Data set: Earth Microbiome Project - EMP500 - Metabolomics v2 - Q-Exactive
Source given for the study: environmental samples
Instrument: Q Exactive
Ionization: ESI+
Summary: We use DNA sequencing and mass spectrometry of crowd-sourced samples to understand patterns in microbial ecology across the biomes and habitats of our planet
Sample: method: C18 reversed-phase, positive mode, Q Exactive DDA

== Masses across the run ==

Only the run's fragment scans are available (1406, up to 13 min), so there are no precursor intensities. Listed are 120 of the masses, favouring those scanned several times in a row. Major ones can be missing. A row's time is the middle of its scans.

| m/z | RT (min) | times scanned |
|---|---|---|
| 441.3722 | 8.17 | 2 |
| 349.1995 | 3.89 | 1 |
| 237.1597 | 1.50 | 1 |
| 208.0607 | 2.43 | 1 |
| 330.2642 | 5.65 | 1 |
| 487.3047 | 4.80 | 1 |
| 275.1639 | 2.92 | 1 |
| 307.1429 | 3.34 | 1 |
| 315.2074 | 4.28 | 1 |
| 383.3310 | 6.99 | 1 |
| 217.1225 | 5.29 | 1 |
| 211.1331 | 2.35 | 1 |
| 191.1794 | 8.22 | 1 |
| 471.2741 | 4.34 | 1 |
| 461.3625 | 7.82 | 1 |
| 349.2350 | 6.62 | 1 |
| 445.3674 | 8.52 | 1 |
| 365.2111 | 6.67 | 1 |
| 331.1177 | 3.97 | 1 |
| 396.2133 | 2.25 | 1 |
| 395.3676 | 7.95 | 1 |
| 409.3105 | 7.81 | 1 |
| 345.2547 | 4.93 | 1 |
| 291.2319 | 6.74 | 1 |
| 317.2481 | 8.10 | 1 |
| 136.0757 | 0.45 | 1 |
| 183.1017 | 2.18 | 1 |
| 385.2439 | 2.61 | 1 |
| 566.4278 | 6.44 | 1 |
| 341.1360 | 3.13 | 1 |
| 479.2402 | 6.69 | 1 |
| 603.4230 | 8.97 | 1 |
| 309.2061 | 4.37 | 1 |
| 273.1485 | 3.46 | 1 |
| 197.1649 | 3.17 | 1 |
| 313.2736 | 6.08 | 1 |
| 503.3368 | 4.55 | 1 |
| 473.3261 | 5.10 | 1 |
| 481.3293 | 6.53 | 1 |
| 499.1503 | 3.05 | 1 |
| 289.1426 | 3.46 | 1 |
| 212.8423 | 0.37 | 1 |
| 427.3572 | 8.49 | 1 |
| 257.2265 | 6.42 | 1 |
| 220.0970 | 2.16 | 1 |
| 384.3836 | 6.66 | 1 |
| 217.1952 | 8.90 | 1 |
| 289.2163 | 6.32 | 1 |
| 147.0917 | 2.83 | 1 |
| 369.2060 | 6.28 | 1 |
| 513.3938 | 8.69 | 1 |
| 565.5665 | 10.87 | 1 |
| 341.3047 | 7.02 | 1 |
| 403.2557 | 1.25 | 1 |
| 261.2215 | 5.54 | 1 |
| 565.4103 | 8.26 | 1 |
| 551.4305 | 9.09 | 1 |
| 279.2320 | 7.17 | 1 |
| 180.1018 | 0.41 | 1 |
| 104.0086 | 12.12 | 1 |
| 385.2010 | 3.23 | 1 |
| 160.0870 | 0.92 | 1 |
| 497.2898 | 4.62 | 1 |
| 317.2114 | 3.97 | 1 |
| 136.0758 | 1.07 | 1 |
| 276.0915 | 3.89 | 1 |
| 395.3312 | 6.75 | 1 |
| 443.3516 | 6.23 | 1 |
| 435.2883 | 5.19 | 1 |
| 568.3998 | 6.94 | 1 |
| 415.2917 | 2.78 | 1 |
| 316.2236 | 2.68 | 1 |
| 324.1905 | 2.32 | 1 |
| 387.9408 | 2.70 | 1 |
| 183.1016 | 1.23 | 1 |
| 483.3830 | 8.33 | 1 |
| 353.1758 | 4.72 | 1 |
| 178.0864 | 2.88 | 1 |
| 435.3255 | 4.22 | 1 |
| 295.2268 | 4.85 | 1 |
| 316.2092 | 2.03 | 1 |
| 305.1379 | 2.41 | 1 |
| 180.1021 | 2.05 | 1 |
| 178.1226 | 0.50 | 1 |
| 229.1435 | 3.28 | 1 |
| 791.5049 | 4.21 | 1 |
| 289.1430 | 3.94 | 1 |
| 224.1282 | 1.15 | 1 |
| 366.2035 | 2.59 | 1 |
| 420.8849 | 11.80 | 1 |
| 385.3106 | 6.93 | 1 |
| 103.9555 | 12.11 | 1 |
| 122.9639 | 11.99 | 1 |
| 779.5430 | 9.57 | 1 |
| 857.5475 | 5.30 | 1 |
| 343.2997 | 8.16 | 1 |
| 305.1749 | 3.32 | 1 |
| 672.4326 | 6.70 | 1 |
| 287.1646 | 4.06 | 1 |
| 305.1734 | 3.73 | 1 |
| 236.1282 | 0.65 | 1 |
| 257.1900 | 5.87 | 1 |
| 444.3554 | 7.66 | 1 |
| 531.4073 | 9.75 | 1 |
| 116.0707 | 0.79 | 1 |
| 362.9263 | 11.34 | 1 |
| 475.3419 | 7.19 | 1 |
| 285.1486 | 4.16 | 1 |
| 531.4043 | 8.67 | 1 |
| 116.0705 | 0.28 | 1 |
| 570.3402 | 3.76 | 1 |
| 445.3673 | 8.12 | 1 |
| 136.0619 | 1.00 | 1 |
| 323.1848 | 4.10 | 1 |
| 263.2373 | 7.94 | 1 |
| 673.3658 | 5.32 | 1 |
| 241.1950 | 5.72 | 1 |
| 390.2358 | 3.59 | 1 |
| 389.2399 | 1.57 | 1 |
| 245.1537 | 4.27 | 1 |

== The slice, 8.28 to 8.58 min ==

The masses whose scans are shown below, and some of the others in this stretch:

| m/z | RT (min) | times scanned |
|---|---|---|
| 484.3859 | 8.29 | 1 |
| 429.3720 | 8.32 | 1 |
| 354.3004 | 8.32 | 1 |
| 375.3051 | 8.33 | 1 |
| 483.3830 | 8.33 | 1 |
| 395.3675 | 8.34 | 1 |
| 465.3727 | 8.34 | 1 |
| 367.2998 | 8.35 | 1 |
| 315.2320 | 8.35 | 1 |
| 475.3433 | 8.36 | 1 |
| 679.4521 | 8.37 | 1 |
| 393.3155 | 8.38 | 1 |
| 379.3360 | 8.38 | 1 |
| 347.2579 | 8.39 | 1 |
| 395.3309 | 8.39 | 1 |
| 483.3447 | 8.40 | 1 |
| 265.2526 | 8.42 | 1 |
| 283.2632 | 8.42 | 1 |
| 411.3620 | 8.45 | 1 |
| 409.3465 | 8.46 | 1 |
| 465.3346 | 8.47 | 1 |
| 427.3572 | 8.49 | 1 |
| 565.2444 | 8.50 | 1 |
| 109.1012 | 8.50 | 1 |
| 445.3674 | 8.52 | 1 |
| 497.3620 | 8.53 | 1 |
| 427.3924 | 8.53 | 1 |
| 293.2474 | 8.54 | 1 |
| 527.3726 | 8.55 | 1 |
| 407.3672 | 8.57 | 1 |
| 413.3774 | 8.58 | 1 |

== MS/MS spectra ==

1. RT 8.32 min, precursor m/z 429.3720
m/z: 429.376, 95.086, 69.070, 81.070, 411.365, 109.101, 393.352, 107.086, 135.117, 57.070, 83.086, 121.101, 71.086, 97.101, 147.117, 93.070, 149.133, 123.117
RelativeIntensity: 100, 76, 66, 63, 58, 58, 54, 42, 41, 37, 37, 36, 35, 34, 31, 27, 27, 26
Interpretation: [M+H]+ of C29H48O2; a weak lead is CCC(CCC(C)C1CCC2C3C(=O)C=C4CC(O)CCC4(C)C3CCC12C)C(C)C or something close to it. Class: Steroids and steroid derivatives.
Assigned peaks:
  57.070 C4H9+
  69.070 C5H9+
  71.086 C5H11+
  81.070 C6H9+
  83.086 C6H11+
  93.070 C7H9+
  95.086 C7H11+
  97.101 C7H13+
  107.086 C8H11+
  109.101 C8H13+
  149.133 C11H17+
  393.352 C29H45+ (2 H2O lost)
  429.376 C29H49O2+ precursor
Ranked candidates for C29H48O2 [M+H]+:
  CCC(CCC(C)C1CCC2C3C(=O)C=C4CC(O)CCC4(C)C3CCC12C)C(C)C (28%)
  Stigmastane-3,6-dione, CCC(CCC(C)C1CCC2C3CC(=O)C4CC(=O)CCC4(C)C3CCC12C)C(C)C (8%)
  CCC(CCC(C)C1CCC2C3C(C=O)=C4CC(O)CCC4(C)C3CCC12C)C(C)C (4%)
  CCC(CCC(C)C1CCC2C3C(=O)C(=O)C4CCCCC4(C)C3CCC12C)C(C)C (3%)
  something else (57%)

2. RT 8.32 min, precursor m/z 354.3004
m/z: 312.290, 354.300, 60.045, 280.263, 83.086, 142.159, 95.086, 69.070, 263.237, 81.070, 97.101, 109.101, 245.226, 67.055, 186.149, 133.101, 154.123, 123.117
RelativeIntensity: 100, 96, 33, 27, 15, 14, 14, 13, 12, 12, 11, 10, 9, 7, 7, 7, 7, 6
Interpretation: Ion formula C21H40NO3+; adduct and structure open. Class: Fatty Acyls.
Assigned peaks:
  60.045 C2H6NO+
  67.055 C5H7+
  69.070 C5H9+
  81.070 C6H9+
  83.086 C6H11+
  95.086 C7H11+
  97.101 C7H13+
  109.101 C8H13+
  142.159 C9H20N+
  154.123 C9H16NO+
  186.149 C10H20NO2+
  245.226 C18H29+
  263.237 C18H31O+ (C3H9NO2 lost)
  280.263 C18H34NO+ (C3H6O2 lost)
  312.290 C19H38NO2+ (C2H2O lost)
  354.300 C21H40NO3+ precursor

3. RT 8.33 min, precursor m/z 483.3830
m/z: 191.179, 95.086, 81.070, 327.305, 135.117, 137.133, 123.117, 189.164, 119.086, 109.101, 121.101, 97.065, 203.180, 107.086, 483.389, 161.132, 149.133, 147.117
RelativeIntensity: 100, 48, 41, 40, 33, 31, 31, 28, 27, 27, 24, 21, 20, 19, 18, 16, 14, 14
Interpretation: Ion C32H51O3+, likely [M+H]+ of C32H50O3; structure open. Class: Prenol lipids.
Assigned peaks:
  81.070 C6H9+
  95.086 C7H11+
  97.065 C6H9O+
  107.086 C8H11+
  109.101 C8H13+
  119.086 C9H11+
  137.133 C10H17+
  149.133 C11H17+
  189.164 C14H21+
  191.179 C14H23+
  203.180 C15H23+
  327.305 C24H39+

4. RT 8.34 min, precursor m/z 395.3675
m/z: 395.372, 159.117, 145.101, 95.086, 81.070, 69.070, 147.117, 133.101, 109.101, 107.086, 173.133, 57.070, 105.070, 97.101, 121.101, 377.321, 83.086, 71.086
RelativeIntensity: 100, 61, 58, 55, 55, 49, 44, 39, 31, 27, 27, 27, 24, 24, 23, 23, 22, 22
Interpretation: Ranked ion formulas (unconfirmed): C29H47+ 0.85. If C29H47+: fragment formulas: 109.101 C8H13+, 107.086 C8H11+, 105.070 C8H9+, 97.101 C7H13+, 95.086 C7H11+, 83.086 C6H11+, 81.070 C6H9+, 71.086 C5H11+, 69.070 C5H9+, 57.070 C4H9+.

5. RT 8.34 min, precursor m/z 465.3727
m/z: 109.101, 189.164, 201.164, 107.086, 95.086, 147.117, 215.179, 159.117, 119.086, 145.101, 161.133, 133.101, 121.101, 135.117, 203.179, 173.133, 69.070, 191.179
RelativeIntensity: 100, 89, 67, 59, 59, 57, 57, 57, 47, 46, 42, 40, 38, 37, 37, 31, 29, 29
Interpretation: Elutes with scan 3, and together they fit one molecule, C32H50O3, as [M+H]+ there and [M+H-H2O]+ here. So this ion is probably C32H49O2+.
Assigned peaks:
  69.070 C5H9+
  95.086 C7H11+
  107.086 C8H11+
  109.101 C8H13+
  119.086 C9H11+
  189.164 C14H21+
  191.179 C14H23+
  201.164 C15H21+
  203.179 C15H23+
  215.179 C16H23+

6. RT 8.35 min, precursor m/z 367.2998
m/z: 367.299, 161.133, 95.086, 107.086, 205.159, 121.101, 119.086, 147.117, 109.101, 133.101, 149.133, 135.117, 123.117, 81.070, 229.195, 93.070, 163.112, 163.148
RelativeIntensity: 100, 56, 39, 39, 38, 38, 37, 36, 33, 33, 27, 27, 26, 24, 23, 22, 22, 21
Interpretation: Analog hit: Obeticholic acid | CCC1C(O)C2C3CCC(C(C)CCC(=O)O)C3(C)CCC2C2(C)CCC(O)CC12 | [M+H-2H2O]+ | delta -18.0106 | -H2O. Ion formula C26H39O+. The scaffold is a hypothesis.
Assigned peaks:
  81.070 C6H9+
  93.070 C7H9+
  95.086 C7H11+
  107.086 C8H11+
  109.101 C8H13+
  119.086 C9H11+
  149.133 C11H17+
  163.112 C11H15O+
  163.148 C12H19+
  229.195 C17H25+
  367.299 C26H39O+ precursor

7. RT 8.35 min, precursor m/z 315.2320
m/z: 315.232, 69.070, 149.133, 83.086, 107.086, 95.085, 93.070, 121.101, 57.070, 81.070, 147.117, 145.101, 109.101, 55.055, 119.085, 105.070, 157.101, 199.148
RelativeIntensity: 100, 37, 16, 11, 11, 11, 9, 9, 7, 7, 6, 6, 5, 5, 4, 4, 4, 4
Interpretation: Ion formula C21H31O2+; adduct and structure open.
Assigned peaks:
  55.055 C4H7+
  57.070 C4H9+
  69.070 C5H9+
  81.070 C6H9+
  83.086 C6H11+
  93.070 C7H9+
  95.085 C7H11+
  105.070 C8H9+
  107.086 C8H11+
  109.101 C8H13+
  119.085 C9H11+
  149.133 C11H17+
  157.101 C12H13+
  199.148 C15H19+
  315.232 C21H31O2+ precursor

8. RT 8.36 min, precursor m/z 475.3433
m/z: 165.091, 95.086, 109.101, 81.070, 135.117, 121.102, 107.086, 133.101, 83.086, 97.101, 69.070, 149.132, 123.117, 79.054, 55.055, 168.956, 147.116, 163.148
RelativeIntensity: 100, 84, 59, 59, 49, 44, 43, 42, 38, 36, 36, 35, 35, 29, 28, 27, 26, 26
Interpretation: Ion formula probably C29H47O5+.
Assigned peaks:
  55.055 C4H7+
  69.070 C5H9+
  79.054 C6H7+
  81.070 C6H9+
  83.086 C6H11+
  95.086 C7H11+
  97.101 C7H13+
  107.086 C8H11+
  109.101 C8H13+
  149.132 C11H17+
  163.148 C12H19+
  165.091 C10H13O2+

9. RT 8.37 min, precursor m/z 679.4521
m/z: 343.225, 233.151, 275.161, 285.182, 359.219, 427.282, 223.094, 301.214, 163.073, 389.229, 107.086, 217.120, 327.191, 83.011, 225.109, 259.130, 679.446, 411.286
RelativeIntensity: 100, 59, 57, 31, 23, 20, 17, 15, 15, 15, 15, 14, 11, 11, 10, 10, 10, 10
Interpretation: Small ions: 107.086 C8H11+.

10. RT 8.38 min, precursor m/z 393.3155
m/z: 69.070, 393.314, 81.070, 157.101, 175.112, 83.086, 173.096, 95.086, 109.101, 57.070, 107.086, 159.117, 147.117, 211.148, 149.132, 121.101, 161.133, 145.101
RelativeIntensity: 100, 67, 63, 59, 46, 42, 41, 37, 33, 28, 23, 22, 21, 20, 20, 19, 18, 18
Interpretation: Ion formula probably C28H41O+.
Assigned peaks:
  57.070 C4H9+
  69.070 C5H9+
  81.070 C6H9+
  83.086 C6H11+
  95.086 C7H11+
  107.086 C8H11+
  109.101 C8H13+
  149.132 C11H17+
  157.101 C12H13+
  173.096 C12H13O+
  175.112 C12H15O+
  211.148 C16H19+
  393.314 C28H41O+ precursor

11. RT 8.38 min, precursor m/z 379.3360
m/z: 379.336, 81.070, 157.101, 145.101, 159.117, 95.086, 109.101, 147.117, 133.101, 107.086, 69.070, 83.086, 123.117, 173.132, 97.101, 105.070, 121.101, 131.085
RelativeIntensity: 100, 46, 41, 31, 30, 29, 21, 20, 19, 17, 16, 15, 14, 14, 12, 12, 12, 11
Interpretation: Ion formula C28H43+; adduct and structure open. Class: Steroids and steroid derivatives.
Assigned peaks:
  69.070 C5H9+
  81.070 C6H9+
  83.086 C6H11+
  95.086 C7H11+
  97.101 C7H13+
  105.070 C8H9+
  107.086 C8H11+
  109.101 C8H13+
  131.085 C10H11+
  157.101 C12H13+
  379.336 C28H43+ precursor

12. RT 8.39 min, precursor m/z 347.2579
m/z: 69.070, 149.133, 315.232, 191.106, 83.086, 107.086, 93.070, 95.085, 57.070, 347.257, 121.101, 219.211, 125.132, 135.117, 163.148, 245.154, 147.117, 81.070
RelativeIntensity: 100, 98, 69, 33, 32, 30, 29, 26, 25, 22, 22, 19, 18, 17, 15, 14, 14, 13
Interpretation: Ion C22H35O3+, likely [M+H]+ of C22H34O3; structure open.
Assigned peaks:
  57.070 C4H9+
  69.070 C5H9+
  81.070 C6H9+
  83.086 C6H11+
  93.070 C7H9+
  95.085 C7H11+
  107.086 C8H11+
  125.132 C9H17+
  149.133 C11H17+
  163.148 C12H19+
  191.106 C12H15O2+
  219.211 C16H27+
  245.154 C16H21O2+
  315.232 C21H31O2+ (CH4O lost)
  347.257 C22H35O3+ precursor
Ranked candidates for C22H34O3 [M+H]+:
  Volemolide, COC12CCC3(C)C(CCC3C(C)C=CC(C)C(C)C)C1=CC(=O)O2 (43%)
  COC(=O)C1=CC(=O)CCC2(C)C1CCC2C(C)C=CC(C)C(C)C (6%)
  Demethylincisterol A5, CC(=CC(C)C1CCC2C3=CC(=O)OC3(O)CCC21C)C(C)C(C)C (4%)
  something else (47%)

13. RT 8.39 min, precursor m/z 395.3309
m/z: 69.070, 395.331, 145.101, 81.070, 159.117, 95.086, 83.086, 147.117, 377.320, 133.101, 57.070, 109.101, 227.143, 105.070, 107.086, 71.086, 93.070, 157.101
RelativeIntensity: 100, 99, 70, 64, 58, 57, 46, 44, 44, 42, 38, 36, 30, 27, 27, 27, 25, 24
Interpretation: Ion formula C28H43O+; adduct and structure open. Class: Steroids and steroid derivatives.
Assigned peaks:
  57.070 C4H9+
  69.070 C5H9+
  71.086 C5H11+
  81.070 C6H9+
  83.086 C6H11+
  93.070 C7H9+
  95.086 C7H11+
  105.070 C8H9+
  107.086 C8H11+
  109.101 C8H13+
  157.101 C12H13+
  227.143 C16H19O+
  377.320 C28H41+ (H2O lost)
  395.331 C28H43O+ precursor

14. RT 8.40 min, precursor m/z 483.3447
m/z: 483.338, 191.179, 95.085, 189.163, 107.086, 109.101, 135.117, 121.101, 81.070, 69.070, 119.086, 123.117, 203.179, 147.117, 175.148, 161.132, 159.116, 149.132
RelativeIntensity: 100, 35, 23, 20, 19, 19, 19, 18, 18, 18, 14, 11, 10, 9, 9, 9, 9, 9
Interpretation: Ion formula C29H48NaO4+; adduct and structure open. Another ion of the same compound would help confirm this.
Assigned peaks:
  69.070 C5H9+
  81.070 C6H9+
  95.085 C7H11+
  107.086 C8H11+
  109.101 C8H13+
  119.086 C9H11+
  149.132 C11H17+
  175.148 C13H19+
  189.163 C14H21+
  191.179 C14H23+
  203.179 C15H23+

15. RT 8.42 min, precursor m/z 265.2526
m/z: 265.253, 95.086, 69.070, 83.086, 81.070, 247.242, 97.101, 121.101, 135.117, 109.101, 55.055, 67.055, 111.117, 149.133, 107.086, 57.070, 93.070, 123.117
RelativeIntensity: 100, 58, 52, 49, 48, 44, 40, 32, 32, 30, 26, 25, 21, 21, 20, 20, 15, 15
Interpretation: Lipid FA 18:1 (C18H34O2, [M+H-H2O]+), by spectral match. Compound class: fatty acid.
Assigned peaks:
  55.055 C4H7+
  57.070 C4H9+
  67.055 C5H7+
  69.070 C5H9+
  81.070 C6H9+
  83.086 C6H11+
  93.070 C7H9+
  95.086 C7H11+
  97.101 C7H13+
  107.086 C8H11+
  109.101 C8H13+
  111.117 C8H15+
  149.133 C11H17+
  247.242 C18H31+ (H2O lost)
  265.253 C18H33O+ precursor

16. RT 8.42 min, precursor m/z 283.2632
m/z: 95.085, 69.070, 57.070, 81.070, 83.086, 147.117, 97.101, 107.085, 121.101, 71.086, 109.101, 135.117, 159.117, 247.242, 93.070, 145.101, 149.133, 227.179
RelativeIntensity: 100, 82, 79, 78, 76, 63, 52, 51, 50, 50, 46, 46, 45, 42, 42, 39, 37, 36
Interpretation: Elutes with scan 15, and together they fit one molecule, C18H34O2, as [M+H-H2O]+ there and [M+H]+ here. That would make the ion C18H35O2+.
Assigned peaks:
  57.070 C4H9+
  69.070 C5H9+
  71.086 C5H11+
  81.070 C6H9+
  83.086 C6H11+
  93.070 C7H9+
  95.085 C7H11+
  97.101 C7H13+
  107.085 C8H11+
  109.101 C8H13+
  149.133 C11H17+
  247.242 C18H31+ (2 H2O lost)

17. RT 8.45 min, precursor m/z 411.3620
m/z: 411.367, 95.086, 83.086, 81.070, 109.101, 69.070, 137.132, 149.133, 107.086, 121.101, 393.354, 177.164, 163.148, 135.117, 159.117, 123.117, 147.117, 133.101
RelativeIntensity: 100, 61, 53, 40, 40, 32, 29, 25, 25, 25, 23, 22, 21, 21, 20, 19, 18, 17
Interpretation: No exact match. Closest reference: Dipterocarpol, CC(C)=CCCC(C)(O)C1CCC2(C)C1CCC1C3(C)CCC(=O)C(C)(C)C3CCC12C ([M+H-H2O]+ 425.3778), shifted by -14.0157 (-CH2). That gives C29H47O+. Treat the relationship as a lead only.
Assigned peaks:
  69.070 C5H9+
  81.070 C6H9+
  83.086 C6H11+
  95.086 C7H11+
  107.086 C8H11+
  109.101 C8H13+
  137.132 C10H17+
  149.133 C11H17+
  163.148 C12H19+
  177.164 C13H21+
  411.367 C29H47O+ precursor

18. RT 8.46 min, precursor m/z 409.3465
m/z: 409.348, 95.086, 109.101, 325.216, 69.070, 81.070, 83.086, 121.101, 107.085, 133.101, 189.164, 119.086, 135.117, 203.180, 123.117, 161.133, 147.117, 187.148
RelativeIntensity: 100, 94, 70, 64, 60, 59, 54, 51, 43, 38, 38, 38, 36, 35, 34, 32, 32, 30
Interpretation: Ion formula C29H45O+; adduct and structure open.
Assigned peaks:
  69.070 C5H9+
  81.070 C6H9+
  83.086 C6H11+
  95.086 C7H11+
  107.085 C8H11+
  109.101 C8H13+
  119.086 C9H11+
  187.148 C14H19+
  189.164 C14H21+
  203.180 C15H23+
  409.348 C29H45O+ precursor

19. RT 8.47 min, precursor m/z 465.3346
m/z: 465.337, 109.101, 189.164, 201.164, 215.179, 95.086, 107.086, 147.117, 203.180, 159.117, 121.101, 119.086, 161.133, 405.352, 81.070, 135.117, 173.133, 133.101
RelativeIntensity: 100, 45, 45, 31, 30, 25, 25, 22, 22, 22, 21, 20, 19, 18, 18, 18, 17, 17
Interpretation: Ranked ion formulas (unconfirmed): C24H50O6P+ 0.77. The first would be C24H49O6P as [M+H]+. If C24H50O6P+: assigned ions: 215.179 C16H23+, 203.180 C15H23+, 201.164 C15H21+, 189.164 C14H21+, 119.086 C9H11+, 109.101 C8H13+, 107.086 C8H11+, 95.086 C7H11+, 81.070 C6H9+.

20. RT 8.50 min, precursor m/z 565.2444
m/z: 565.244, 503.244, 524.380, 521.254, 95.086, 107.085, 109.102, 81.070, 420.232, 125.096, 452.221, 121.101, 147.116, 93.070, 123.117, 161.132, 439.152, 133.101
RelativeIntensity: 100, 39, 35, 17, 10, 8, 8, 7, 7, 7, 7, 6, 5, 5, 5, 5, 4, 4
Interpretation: Losses from the precursor: CO2 to 521.254. Small ions: 125.096 C8H13O+, 109.102 C8H13+, 107.085 C8H11+, 95.086 C7H11+, 93.070 C7H9+, 81.070 C6H9+.

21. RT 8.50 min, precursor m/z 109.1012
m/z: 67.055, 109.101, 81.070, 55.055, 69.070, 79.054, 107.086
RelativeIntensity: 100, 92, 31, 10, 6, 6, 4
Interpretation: Ion formula C8H13+; adduct and structure open.
Assigned peaks:
  55.055 C4H7+ (C4H6 lost)
  67.055 C5H7+ (C3H6 lost)
  69.070 C5H9+ (C3H4 lost)
  79.054 C6H7+ (C2H6 lost)
  81.070 C6H9+ (C2H4 lost)
  109.101 C8H13+ precursor

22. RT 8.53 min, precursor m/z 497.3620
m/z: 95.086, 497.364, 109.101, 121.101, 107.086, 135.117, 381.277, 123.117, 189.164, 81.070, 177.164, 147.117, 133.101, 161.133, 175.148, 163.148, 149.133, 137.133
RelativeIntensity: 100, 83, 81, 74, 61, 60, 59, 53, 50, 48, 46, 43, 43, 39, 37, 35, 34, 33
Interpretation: Ion formula C32H49O4+; adduct and structure open.
Assigned peaks:
  81.070 C6H9+
  95.086 C7H11+
  107.086 C8H11+
  109.101 C8H13+
  137.133 C10H17+
  149.133 C11H17+
  163.148 C12H19+
  175.148 C13H19+
  177.164 C13H21+
  189.164 C14H21+
  497.364 C32H49O4+ precursor

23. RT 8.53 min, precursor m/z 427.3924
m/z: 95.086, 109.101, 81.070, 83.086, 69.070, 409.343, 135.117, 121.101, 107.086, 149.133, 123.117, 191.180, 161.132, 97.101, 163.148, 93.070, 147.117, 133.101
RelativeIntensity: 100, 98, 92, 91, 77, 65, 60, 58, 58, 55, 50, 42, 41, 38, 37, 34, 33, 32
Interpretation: Ion formula probably C30H51O+. Another ion of the same compound would help confirm this.
Assigned peaks:
  69.070 C5H9+
  81.070 C6H9+
  83.086 C6H11+
  93.070 C7H9+
  95.086 C7H11+
  97.101 C7H13+
  107.086 C8H11+
  109.101 C8H13+
  149.133 C11H17+
  163.148 C12H19+
  191.180 C14H23+

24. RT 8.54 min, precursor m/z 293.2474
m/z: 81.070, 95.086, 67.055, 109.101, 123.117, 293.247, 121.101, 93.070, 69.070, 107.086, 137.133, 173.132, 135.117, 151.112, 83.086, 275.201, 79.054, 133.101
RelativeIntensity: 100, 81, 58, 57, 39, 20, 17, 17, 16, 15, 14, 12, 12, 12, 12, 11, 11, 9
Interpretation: A weak lead: FA 18:3 methyl ester, C19H32O2, [M+H]+.
Assigned peaks:
  67.055 C5H7+
  69.070 C5H9+
  79.054 C6H7+
  81.070 C6H9+
  83.086 C6H11+
  93.070 C7H9+
  95.086 C7H11+
  107.086 C8H11+
  109.101 C8H13+
  137.133 C10H17+
  151.112 C10H15O+
  293.247 C19H33O2+ precursor

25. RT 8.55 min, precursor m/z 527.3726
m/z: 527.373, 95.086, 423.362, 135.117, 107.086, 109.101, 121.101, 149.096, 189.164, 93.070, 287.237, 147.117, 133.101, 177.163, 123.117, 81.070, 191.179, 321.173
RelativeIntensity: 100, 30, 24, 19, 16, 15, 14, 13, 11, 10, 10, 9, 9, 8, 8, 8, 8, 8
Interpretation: Ion C33H51O5+, likely [M+H]+ of C33H50O5; structure open. Class: Prenol lipids.
Assigned peaks:
  81.070 C6H9+
  93.070 C7H9+
  95.086 C7H11+
  107.086 C8H11+
  109.101 C8H13+
  149.096 C10H13O+
  177.163 C13H21+
  189.164 C14H21+
  191.179 C14H23+
  287.237 C20H31O+
  423.362 C30H47O+
  527.373 C33H51O5+ precursor

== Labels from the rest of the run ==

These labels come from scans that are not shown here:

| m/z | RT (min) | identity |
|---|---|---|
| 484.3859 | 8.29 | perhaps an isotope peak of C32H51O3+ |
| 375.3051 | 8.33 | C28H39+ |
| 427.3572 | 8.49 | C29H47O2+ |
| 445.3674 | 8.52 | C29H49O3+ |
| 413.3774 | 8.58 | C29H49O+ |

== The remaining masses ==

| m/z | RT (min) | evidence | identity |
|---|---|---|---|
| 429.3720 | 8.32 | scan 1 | tentatively CCC(CCC(C)C1CCC2C3C(=O)C=C4CC(O)CCC4(C)C3CCC12C)C(C)C or an isomer, C29H48O2 [M+H]+ |
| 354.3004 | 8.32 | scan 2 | C21H40NO3+ |
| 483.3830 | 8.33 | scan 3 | probably C32H50O3 [M+H]+ |
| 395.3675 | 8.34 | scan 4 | not assigned |
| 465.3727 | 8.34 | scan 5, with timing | probably [M+H-H2O]+ of the molecule that gives 483.3830 (C32H50O3) |
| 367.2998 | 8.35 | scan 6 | C26H39O+ |
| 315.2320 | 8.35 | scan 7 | C21H31O2+ |
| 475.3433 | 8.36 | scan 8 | tentatively C29H47O5+ |
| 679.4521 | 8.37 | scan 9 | not assigned |
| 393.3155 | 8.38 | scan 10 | tentatively C28H41O+ |
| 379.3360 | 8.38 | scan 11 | C28H43+ |
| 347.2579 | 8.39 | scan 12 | probably C22H34O3 [M+H]+ |
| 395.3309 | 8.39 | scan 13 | C28H43O+ |
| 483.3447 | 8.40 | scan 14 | probably C29H48NaO4+ |
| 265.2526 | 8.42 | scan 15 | putatively FA 18:1, C18H34O2 [M+H-H2O]+ |
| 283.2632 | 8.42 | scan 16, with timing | probably [M+H]+ of the molecule that gives 265.2526 (putatively FA 18:1) |
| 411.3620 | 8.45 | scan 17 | C29H47O+ |
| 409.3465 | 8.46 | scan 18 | C29H45O+ |
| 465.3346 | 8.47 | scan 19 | not assigned |
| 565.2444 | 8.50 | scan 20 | not assigned |
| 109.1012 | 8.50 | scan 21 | C8H13+ |
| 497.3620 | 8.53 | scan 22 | C32H49O4+ |
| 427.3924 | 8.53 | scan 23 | tentatively C30H51O+ |
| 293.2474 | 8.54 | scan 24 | tentatively FA 18:3 methyl ester, C19H32O2 [M+H]+ |
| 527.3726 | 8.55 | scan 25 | probably C33H50O5 [M+H]+ |
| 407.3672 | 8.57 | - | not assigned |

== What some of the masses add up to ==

- At 8.33 min, 2 masses probably come from one molecule, C32H50O3: 483.3830 [M+H]+ and 465.3727 [M+H-H2O]+.
- At 8.42 min, 2 masses probably come from one molecule, putatively FA 18:1 (C18H34O2): 265.2526 [M+H-H2O]+ and 283.2632 [M+H]+.